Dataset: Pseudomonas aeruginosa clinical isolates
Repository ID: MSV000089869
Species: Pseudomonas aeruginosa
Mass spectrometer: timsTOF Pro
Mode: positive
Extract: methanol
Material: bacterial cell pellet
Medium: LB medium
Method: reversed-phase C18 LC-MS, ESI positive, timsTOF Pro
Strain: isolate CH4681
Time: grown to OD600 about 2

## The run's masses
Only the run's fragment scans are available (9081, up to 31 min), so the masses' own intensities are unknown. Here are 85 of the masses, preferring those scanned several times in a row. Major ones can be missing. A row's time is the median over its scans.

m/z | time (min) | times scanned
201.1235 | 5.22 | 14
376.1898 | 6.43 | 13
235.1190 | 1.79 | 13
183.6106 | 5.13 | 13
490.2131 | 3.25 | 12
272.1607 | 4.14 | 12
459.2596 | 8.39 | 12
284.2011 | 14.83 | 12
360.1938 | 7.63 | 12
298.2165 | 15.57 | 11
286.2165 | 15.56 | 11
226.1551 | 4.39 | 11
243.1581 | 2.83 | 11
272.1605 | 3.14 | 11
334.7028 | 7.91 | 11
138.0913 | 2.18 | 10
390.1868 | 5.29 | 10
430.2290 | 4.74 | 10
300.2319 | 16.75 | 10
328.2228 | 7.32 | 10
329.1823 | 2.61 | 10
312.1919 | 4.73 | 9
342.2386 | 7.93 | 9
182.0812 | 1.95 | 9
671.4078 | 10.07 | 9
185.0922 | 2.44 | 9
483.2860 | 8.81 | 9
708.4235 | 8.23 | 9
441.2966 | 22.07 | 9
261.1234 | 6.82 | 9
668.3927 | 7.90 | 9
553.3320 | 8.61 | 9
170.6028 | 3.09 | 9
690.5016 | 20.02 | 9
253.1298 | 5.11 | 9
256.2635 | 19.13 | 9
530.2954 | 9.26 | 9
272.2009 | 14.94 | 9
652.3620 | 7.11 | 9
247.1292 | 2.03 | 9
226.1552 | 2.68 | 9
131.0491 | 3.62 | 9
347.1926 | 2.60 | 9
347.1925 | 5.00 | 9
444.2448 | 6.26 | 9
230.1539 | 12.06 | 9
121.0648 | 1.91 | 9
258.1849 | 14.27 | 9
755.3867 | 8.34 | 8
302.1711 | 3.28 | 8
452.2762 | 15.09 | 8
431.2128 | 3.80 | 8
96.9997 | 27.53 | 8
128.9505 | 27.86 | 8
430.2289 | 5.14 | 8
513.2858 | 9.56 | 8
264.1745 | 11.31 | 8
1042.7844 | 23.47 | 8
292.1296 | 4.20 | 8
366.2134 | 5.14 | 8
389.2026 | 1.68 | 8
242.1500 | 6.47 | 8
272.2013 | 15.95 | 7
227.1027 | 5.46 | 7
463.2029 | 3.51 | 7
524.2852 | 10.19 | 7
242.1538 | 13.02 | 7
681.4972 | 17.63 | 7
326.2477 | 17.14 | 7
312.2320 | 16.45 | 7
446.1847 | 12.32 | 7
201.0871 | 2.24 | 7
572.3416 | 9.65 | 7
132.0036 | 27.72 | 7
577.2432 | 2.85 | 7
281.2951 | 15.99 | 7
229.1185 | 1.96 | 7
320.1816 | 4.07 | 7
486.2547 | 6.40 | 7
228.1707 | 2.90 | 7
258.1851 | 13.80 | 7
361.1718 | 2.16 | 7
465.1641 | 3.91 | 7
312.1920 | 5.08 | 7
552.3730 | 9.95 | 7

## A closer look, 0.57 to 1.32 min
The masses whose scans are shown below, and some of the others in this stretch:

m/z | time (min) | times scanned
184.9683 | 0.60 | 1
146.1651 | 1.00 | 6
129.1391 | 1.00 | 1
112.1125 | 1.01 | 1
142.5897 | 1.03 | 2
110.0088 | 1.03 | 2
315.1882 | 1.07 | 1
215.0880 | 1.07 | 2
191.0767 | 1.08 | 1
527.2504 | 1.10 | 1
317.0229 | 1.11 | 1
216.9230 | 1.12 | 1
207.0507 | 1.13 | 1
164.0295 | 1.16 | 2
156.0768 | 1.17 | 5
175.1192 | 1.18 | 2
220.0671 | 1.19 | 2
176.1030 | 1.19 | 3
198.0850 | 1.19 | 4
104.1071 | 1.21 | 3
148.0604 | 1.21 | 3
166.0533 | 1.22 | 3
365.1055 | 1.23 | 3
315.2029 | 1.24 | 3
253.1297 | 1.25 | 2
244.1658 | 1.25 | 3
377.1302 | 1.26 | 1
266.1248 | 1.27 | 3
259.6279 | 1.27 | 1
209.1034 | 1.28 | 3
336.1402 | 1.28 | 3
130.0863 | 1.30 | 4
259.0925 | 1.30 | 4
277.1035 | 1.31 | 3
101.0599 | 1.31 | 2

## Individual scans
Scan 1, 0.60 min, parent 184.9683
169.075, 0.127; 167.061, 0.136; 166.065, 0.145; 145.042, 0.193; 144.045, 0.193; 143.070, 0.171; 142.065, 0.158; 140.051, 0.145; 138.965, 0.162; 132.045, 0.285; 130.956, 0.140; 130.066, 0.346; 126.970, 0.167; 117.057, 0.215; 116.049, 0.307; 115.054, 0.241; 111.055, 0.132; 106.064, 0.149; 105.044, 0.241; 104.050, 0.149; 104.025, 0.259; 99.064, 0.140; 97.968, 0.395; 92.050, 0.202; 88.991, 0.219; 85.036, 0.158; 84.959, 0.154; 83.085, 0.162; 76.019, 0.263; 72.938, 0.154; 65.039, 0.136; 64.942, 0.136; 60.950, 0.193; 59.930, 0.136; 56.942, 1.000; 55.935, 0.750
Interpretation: No formula scored well. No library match.

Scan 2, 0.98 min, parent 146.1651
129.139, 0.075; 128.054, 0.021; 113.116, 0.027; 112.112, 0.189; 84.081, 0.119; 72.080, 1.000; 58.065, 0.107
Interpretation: C7H19N3, seen as [M+H]+. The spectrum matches spermidine, NCCCCNCCCN (MSI level 2).
Peak assignments: m/z 58.065 C3H8N+; m/z 72.080 C4H10N+ from *CCCCN; m/z 129.139 C7H17N2+

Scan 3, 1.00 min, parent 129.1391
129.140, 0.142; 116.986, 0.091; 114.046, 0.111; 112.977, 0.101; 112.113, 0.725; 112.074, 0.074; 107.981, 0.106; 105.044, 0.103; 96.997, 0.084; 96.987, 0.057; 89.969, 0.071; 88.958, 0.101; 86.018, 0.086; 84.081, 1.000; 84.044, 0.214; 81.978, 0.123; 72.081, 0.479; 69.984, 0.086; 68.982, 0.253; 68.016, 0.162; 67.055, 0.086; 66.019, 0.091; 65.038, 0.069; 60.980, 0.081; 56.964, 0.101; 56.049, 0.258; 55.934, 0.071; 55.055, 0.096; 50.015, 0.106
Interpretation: Elutes with scan 2, and together they fit one molecule, C7H19N3, as [M+H]+ there and [M+H-NH3]+ here. So this ion is probably C7H17N2+.

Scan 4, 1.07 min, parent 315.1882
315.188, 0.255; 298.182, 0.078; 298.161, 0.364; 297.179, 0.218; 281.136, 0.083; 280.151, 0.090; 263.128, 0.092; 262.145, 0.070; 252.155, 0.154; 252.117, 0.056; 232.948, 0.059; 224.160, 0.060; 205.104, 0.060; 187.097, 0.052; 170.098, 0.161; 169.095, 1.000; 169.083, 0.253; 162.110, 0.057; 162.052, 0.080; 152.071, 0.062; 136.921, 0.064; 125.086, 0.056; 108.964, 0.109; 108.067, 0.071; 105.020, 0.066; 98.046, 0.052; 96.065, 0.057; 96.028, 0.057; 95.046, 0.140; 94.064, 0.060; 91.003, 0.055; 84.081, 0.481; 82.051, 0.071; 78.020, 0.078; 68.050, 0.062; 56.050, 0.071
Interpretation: Losses from the precursor: NH3 to 298.161, H2O to 297.179. Low-mass fragments fit 84.081 C5H10N+, 56.050 C3H6N+. Often a marker: 84.081 (lysine or pipecolate immonium); isomers are possible. No formula scored well. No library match.

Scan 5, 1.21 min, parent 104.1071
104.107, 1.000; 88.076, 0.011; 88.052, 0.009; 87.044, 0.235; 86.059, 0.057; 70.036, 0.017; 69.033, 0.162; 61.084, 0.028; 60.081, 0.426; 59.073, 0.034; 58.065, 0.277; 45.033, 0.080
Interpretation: C5H14NO, seen as [M]+; assigned to Choline, C[N+](C)(C)CCO. (p = 0.94).
Peak assignments: m/z 45.033 C2H5O+; m/z 58.065 C3H8N+ dimethyliminium; m/z 60.081 C3H10N+ protonated trimethylamine; m/z 104.107 precursor
Ranked candidates for C5H14NO [M]+: Choline, C[N+](C)(C)CCO, p=0.94; something else, p=0.06

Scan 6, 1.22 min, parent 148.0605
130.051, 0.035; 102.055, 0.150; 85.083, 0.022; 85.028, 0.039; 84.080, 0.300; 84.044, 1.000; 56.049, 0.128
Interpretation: Level 2: glutamic acid | C5H9NO4 | [M+H]+ | NC(CCC(=O)O)C(=O)O.
Peak assignments: m/z 56.049 C3H6N+; m/z 84.044 C4H6NO+; m/z 85.028 C4H5O2+; m/z 102.055 C4H8NO2+

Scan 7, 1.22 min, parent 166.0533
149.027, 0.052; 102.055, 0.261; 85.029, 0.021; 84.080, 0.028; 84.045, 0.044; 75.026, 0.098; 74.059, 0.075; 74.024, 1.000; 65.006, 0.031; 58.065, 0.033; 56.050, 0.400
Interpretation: [M+H]+, C5H11NO3S, C[S+]([O-])CCC(N)C(=O)O, Methionine sulfoxide [level 2].
Peak assignments: m/z 56.050 C3H6N+; m/z 58.065 C3H8N+; m/z 65.006 CH5OS+; m/z 74.024 C2H4NO2+; m/z 74.059 C3H8NO+; m/z 84.045 C4H6NO+; m/z 85.029 C4H5O2+; m/z 102.055 C4H8NO2+ from *CCC(N)C(=O)O; m/z 149.027 C5H9O3S+

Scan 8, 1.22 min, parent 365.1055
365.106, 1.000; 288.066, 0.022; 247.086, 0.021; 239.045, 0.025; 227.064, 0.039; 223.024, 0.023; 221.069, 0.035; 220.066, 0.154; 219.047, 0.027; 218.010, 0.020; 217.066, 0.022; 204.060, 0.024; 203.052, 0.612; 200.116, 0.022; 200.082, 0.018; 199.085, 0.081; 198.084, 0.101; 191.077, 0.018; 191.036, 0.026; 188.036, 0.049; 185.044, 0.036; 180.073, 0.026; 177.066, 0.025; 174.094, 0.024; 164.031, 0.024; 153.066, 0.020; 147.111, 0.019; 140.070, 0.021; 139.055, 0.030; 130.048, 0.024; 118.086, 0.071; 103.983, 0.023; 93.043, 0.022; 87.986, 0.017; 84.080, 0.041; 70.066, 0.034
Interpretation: Ion formula C12H22NaO11+; adduct and structure open. (p = 1.00). Likely class: Organooxygen compounds.
Peak assignments: m/z 185.044 C8H9O5+; m/z 203.052 C6H12NaO6+; m/z 219.047 C6H12NaO7+; m/z 365.106 precursor

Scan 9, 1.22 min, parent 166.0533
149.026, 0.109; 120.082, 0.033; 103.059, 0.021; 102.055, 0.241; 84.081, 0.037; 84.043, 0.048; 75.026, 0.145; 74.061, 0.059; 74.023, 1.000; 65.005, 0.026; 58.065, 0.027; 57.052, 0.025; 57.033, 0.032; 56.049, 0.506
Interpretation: Putatively Methionine sulfoxide (C5H11NO3S, [M+H]+): C[S+]([O-])CCC(N)C(=O)O.
Peak assignments: m/z 56.049 C3H6N+; m/z 57.033 C3H5O+; m/z 58.065 C3H8N+; m/z 65.005 CH5OS+; m/z 74.023 C2H4NO2+; m/z 74.061 C3H8NO+; m/z 102.055 C4H8NO2+ from *CCC(N)C(=O)O; m/z 149.026 C5H9O3S+

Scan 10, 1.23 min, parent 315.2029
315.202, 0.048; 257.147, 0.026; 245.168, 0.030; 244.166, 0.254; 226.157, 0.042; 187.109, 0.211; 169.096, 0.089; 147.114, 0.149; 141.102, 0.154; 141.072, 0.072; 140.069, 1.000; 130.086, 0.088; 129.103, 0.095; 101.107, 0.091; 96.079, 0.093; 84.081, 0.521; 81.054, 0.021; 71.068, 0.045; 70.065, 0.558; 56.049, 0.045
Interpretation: [M+H]+ of C14H26N4O4: alanylprolyllysine, CC(N)C(=O)N1CCCC1C(=O)NC(CCCCN)C(=O)O, or an isomer much like it. (p = 0.94). Likely class: Polypeptides.
Peak assignments: m/z 56.049 C3H6N+; m/z 70.065 C4H8N+; m/z 84.081 C5H10N+; m/z 101.107 C5H13N2+; m/z 129.103 C6H13N2O+; m/z 130.086 C6H12NO2+; m/z 140.069 C5H8N4O+•; m/z 141.102 C7H13N2O+; m/z 147.114 C6H15N2O2+; m/z 187.109 C8H15N2O3+; m/z 244.166 C11H22N3O3+; m/z 315.202 precursor
Ranked candidates for C14H26N4O4 [M+H]+: alanylprolyllysine, CC(N)C(=O)N1CCCC1C(=O)NC(CCCCN)C(=O)O, p=0.43; Lys-Pro-Ala, CC(NC(=O)C1CCCN1C(=O)C(N)CCCCN)C(=O)O, p=0.09; something else, p=0.48

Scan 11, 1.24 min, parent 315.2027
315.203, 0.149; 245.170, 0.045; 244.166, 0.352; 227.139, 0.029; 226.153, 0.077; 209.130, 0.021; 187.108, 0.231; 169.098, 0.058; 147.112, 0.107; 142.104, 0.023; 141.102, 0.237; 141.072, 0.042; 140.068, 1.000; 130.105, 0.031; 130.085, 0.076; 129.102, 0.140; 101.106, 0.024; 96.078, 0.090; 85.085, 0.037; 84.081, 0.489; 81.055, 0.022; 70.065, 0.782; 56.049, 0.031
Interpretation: Ion formula C14H27N4O4+; adduct and structure open. (p = 1.00).
Peak assignments: m/z 70.065 C4H8N+; m/z 84.081 C5H10N+; m/z 129.102 C6H13N2O+; m/z 130.085 C6H12NO2+; m/z 141.102 C7H13N2O+; m/z 147.112 C6H15N2O2+; m/z 169.098 C8H13N2O2+; m/z 187.108 C8H15N2O3+; m/z 244.166 C11H22N3O3+; m/z 315.203 precursor

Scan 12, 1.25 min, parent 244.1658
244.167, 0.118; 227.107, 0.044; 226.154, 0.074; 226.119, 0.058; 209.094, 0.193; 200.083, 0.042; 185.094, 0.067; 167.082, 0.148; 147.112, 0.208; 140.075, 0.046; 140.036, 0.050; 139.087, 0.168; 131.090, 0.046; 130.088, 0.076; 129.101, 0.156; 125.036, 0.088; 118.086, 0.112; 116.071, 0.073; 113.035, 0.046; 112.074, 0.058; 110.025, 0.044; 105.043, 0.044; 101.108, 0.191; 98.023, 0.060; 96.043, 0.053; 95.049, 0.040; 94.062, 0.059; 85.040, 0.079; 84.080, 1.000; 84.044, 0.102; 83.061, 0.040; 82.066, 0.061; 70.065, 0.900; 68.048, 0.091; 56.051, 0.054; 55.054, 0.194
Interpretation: Ion formula C11H22N3O3+; adduct and structure open. Possibly formed in the source. (p = 1.00).
Peak assignments: m/z 55.054 C4H7+; m/z 70.065 C4H8N+; m/z 82.066 C5H8N+; m/z 83.061 C4H7N2+; m/z 84.044 C4H6NO+; m/z 84.080 C5H10N+; m/z 85.040 C3H5N2O+; m/z 95.049 C6H7O+; m/z 98.023 C4H4NO2+; m/z 101.108 C5H13N2+; m/z 113.035 C4H5N2O2+; m/z 116.071 C5H10NO2+; m/z 118.086 C5H12NO2+; m/z 139.087 C7H11N2O+; m/z 147.112 C6H15N2O2+; m/z 167.082 C8H11N2O2+; m/z 226.154 C11H20N3O2+; m/z 244.167 precursor

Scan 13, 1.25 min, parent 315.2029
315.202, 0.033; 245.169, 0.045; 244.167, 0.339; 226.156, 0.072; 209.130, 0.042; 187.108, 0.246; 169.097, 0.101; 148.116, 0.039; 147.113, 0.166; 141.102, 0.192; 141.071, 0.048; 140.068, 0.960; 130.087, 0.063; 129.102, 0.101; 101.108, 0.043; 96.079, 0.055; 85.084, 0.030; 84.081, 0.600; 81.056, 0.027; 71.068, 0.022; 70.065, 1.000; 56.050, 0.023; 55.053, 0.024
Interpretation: [M+H]+ of C14H26N4O4: alanylprolyllysine, CC(N)C(=O)N1CCCC1C(=O)NC(CCCCN)C(=O)O, or an isomer much like it. (p = 0.94).
Peak assignments: m/z 70.065 C4H8N+; m/z 84.081 C5H10N+; m/z 101.108 C5H13N2+; m/z 129.102 C6H13N2O+; m/z 130.087 C6H12NO2+; m/z 140.068 C5H8N4O+•; m/z 141.102 C7H13N2O+; m/z 147.113 C6H15N2O2+; m/z 169.097 C8H13N2O2+; m/z 187.108 C8H15N2O3+; m/z 315.202 precursor
Ranked candidates for C14H26N4O4 [M+H]+: alanylprolyllysine, CC(N)C(=O)N1CCCC1C(=O)NC(CCCCN)C(=O)O, p=0.43; Lys-Pro-Ala, CC(NC(=O)C1CCCN1C(=O)C(N)CCCCN)C(=O)O, p=0.09; something else, p=0.48

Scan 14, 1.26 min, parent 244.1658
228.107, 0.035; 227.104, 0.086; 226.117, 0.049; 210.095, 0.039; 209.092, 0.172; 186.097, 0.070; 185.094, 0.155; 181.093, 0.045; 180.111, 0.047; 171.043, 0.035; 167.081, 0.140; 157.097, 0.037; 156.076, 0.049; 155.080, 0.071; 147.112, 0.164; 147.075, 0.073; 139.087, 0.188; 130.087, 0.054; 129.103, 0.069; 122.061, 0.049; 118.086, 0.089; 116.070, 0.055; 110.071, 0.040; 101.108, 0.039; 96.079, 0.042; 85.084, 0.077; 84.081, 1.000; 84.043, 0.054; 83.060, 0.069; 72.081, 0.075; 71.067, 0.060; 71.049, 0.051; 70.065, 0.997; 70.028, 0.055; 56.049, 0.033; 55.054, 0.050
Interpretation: Ion formula C11H22N3O3+; adduct and structure open. Possibly formed in the source. (p = 1.00).
Peak assignments: m/z 55.054 C4H7+; m/z 70.028 C3H4NO+; m/z 70.065 C4H8N+; m/z 71.049 C4H7O+; m/z 72.081 C4H10N+; m/z 83.060 C4H7N2+; m/z 84.043 C4H6NO+; m/z 84.081 C5H10N+; m/z 116.070 C5H10NO2+; m/z 118.086 C5H12NO2+; m/z 129.103 C6H13N2O+; m/z 130.087 C6H12NO2+; m/z 139.087 C7H11N2O+; m/z 156.076 C6H10N3O2+; m/z 167.081 C8H11N2O2+

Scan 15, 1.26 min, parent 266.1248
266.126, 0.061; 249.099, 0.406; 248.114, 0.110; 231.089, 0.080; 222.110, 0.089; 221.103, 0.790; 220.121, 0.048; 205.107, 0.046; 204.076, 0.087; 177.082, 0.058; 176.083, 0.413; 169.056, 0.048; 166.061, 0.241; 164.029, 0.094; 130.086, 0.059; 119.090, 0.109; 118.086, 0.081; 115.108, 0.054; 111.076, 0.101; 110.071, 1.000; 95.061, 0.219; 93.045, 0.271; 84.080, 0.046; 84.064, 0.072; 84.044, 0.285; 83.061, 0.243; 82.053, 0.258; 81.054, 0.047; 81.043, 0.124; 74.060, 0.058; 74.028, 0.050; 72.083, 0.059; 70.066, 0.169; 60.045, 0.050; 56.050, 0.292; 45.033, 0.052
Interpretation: Likely formula C11H15N5O3 ([M+H]+, ion C11H16N5O3+). (p = 0.83).
Peak assignments: m/z 45.033 C2H5O+; m/z 56.050 C3H6N+; m/z 60.045 C2H6NO+; m/z 70.066 C4H8N+; m/z 74.060 C3H8NO+; m/z 83.061 C4H7N2+; m/z 84.044 C4H6NO+; m/z 84.080 C5H10N+; m/z 93.045 C5H5N2+; m/z 95.061 C5H7N2+; m/z 110.071 C5H8N3+; m/z 118.086 C5H12NO2+; m/z 130.086 C6H12NO2+; m/z 166.061 C7H8N3O2+; m/z 176.083 C9H10N3O+; m/z 204.076 C10H10N3O2+; m/z 221.103 C10H13N4O2+; m/z 231.089 C11H11N4O2+; m/z 248.114 C11H14N5O2+; m/z 266.126 precursor
Ranked candidates: NC(=O)CCC1NC(=O)C(Cc2cnc[nH]2)NC1=O as [M+H]+ (in silico), p=0.16; NC(=O)C(Cc1cnc[nH]1)NC(=O)C1CCC(=O)N1 as [M+H]+, p=0.06; glutaminylhistidine, NC(=O)CCC(N)C(=O)NC(Cc1cnc[nH]1)C(=O)O as [M+H-H2O]+, p=0.03; something else, p=0.75

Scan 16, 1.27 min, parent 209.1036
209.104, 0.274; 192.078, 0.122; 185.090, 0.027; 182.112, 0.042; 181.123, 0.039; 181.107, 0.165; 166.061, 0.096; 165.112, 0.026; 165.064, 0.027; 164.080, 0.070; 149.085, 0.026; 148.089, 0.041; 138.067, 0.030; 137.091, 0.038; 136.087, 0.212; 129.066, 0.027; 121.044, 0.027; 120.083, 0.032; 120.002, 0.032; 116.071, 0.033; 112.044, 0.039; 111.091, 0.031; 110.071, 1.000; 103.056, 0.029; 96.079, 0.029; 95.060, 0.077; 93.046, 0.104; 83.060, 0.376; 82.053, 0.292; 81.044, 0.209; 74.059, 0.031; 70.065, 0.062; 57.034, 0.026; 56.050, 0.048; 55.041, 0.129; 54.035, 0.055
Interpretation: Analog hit: Cyclo(his-pro) | O=C1NC(Cc2cnc[nH]2)C(=O)N2CCCC12 | [M+H]+ | delta -26.0157 | -C2H2. That gives C9H12N4O2 ([M+H]+). Treat the relationship as a lead only.
Peak assignments: m/z 54.035 C3H4N+; m/z 56.050 C3H6N+; m/z 70.065 C4H8N+; m/z 81.044 C4H5N2+; m/z 83.060 C4H7N2+; m/z 95.060 C5H7N2+; m/z 110.071 C5H8N3+; m/z 136.087 C7H10N3+; m/z 166.061 C7H8N3O2+; m/z 209.104 precursor

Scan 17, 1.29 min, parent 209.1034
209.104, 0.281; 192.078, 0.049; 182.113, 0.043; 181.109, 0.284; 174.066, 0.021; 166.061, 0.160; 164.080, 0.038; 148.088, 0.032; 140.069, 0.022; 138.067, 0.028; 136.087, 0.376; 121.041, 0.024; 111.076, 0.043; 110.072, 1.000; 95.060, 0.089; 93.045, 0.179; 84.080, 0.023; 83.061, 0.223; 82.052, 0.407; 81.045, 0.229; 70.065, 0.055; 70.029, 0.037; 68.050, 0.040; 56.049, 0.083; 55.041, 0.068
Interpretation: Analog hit: Cyclo(his-pro) | O=C1NC(Cc2cnc[nH]2)C(=O)N2CCCC12 | [M+H]+ | delta -26.0157 | -C2H2. Ion C9H13N4O2+, neutral C9H12N4O2. Most simply C2H2 fewer, position undetermined. The link is tentative.
Peak assignments: m/z 56.049 C3H6N+; m/z 68.050 C4H6N+; m/z 70.065 C4H8N+; m/z 81.045 C4H5N2+; m/z 83.061 C4H7N2+; m/z 93.045 C5H5N2+; m/z 95.060 C5H7N2+; m/z 110.072 C5H8N3+; m/z 136.087 C7H10N3+; m/z 166.061 C7H8N3O2+; m/z 181.109 C8H13N4O+; m/z 209.104 precursor

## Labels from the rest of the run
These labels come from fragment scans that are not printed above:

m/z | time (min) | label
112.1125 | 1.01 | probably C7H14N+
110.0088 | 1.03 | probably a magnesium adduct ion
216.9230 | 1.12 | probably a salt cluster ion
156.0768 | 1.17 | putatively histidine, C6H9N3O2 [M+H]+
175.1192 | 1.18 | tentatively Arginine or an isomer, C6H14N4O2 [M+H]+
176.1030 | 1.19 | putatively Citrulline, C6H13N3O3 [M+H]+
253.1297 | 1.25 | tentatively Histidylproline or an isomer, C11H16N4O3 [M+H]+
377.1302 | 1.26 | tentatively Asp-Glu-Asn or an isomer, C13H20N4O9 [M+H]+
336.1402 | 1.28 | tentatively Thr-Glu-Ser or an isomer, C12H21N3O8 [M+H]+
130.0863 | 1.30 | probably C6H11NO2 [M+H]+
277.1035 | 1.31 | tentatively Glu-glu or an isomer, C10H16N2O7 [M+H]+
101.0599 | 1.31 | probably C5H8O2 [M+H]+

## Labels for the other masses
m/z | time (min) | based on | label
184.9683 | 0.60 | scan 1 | unassigned
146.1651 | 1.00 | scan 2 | putatively spermidine, C7H19N3 [M+H]+
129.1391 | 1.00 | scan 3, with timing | probably [M+H-NH3]+ of the molecule that gives 146.1651 (putatively spermidine)
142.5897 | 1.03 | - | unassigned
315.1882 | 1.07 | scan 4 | unassigned
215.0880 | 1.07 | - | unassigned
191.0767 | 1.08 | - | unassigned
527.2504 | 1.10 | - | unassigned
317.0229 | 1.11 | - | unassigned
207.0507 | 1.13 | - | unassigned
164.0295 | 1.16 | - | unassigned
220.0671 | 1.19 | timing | probably [M+2Na-H]+ of the molecule that gives 176.1030 (putatively Citrulline)
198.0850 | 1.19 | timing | probably [M+Na]+ of the molecule that gives 176.1030 (putatively Citrulline)
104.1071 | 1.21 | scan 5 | Choline, C5H14NO [M]+
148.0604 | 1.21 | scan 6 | putatively glutamic acid, C5H9NO4 [M+H]+
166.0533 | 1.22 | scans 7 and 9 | putatively Methionine sulfoxide, C5H11NO3S [M+H]+
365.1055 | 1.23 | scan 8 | C12H22NaO11+
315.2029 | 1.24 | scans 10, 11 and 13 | alanylprolyllysine or an isomer, C14H26N4O4 [M+H]+
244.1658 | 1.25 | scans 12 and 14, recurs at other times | C11H22N3O3+ (perhaps background, or a peak's tail)
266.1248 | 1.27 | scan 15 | probably C11H15N5O3 [M+H]+
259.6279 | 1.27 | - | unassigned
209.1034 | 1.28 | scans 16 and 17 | probably C9H12N4O2 [M+H]+
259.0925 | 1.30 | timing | probably [M+H-H2O]+ of the molecule that gives 277.1035 (tentatively Glu-glu or an isomer)

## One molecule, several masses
- At 1.00 min, 2 masses probably come from one molecule, putatively spermidine (C7H19N3): 146.1651 [M+H]+ and 129.1391 [M+H-NH3]+.
- At 1.19 min, 3 masses probably come from one molecule, putatively Citrulline (C6H13N3O3): 176.1030 [M+H]+, 198.0850 [M+Na]+ and 220.0671 [M+2Na-H]+.
- At 1.31 min, 2 masses probably come from one molecule, tentatively Glu-glu or an isomer (C10H16N2O7): 277.1035 [M+H]+ and 259.0925 [M+H-H2O]+.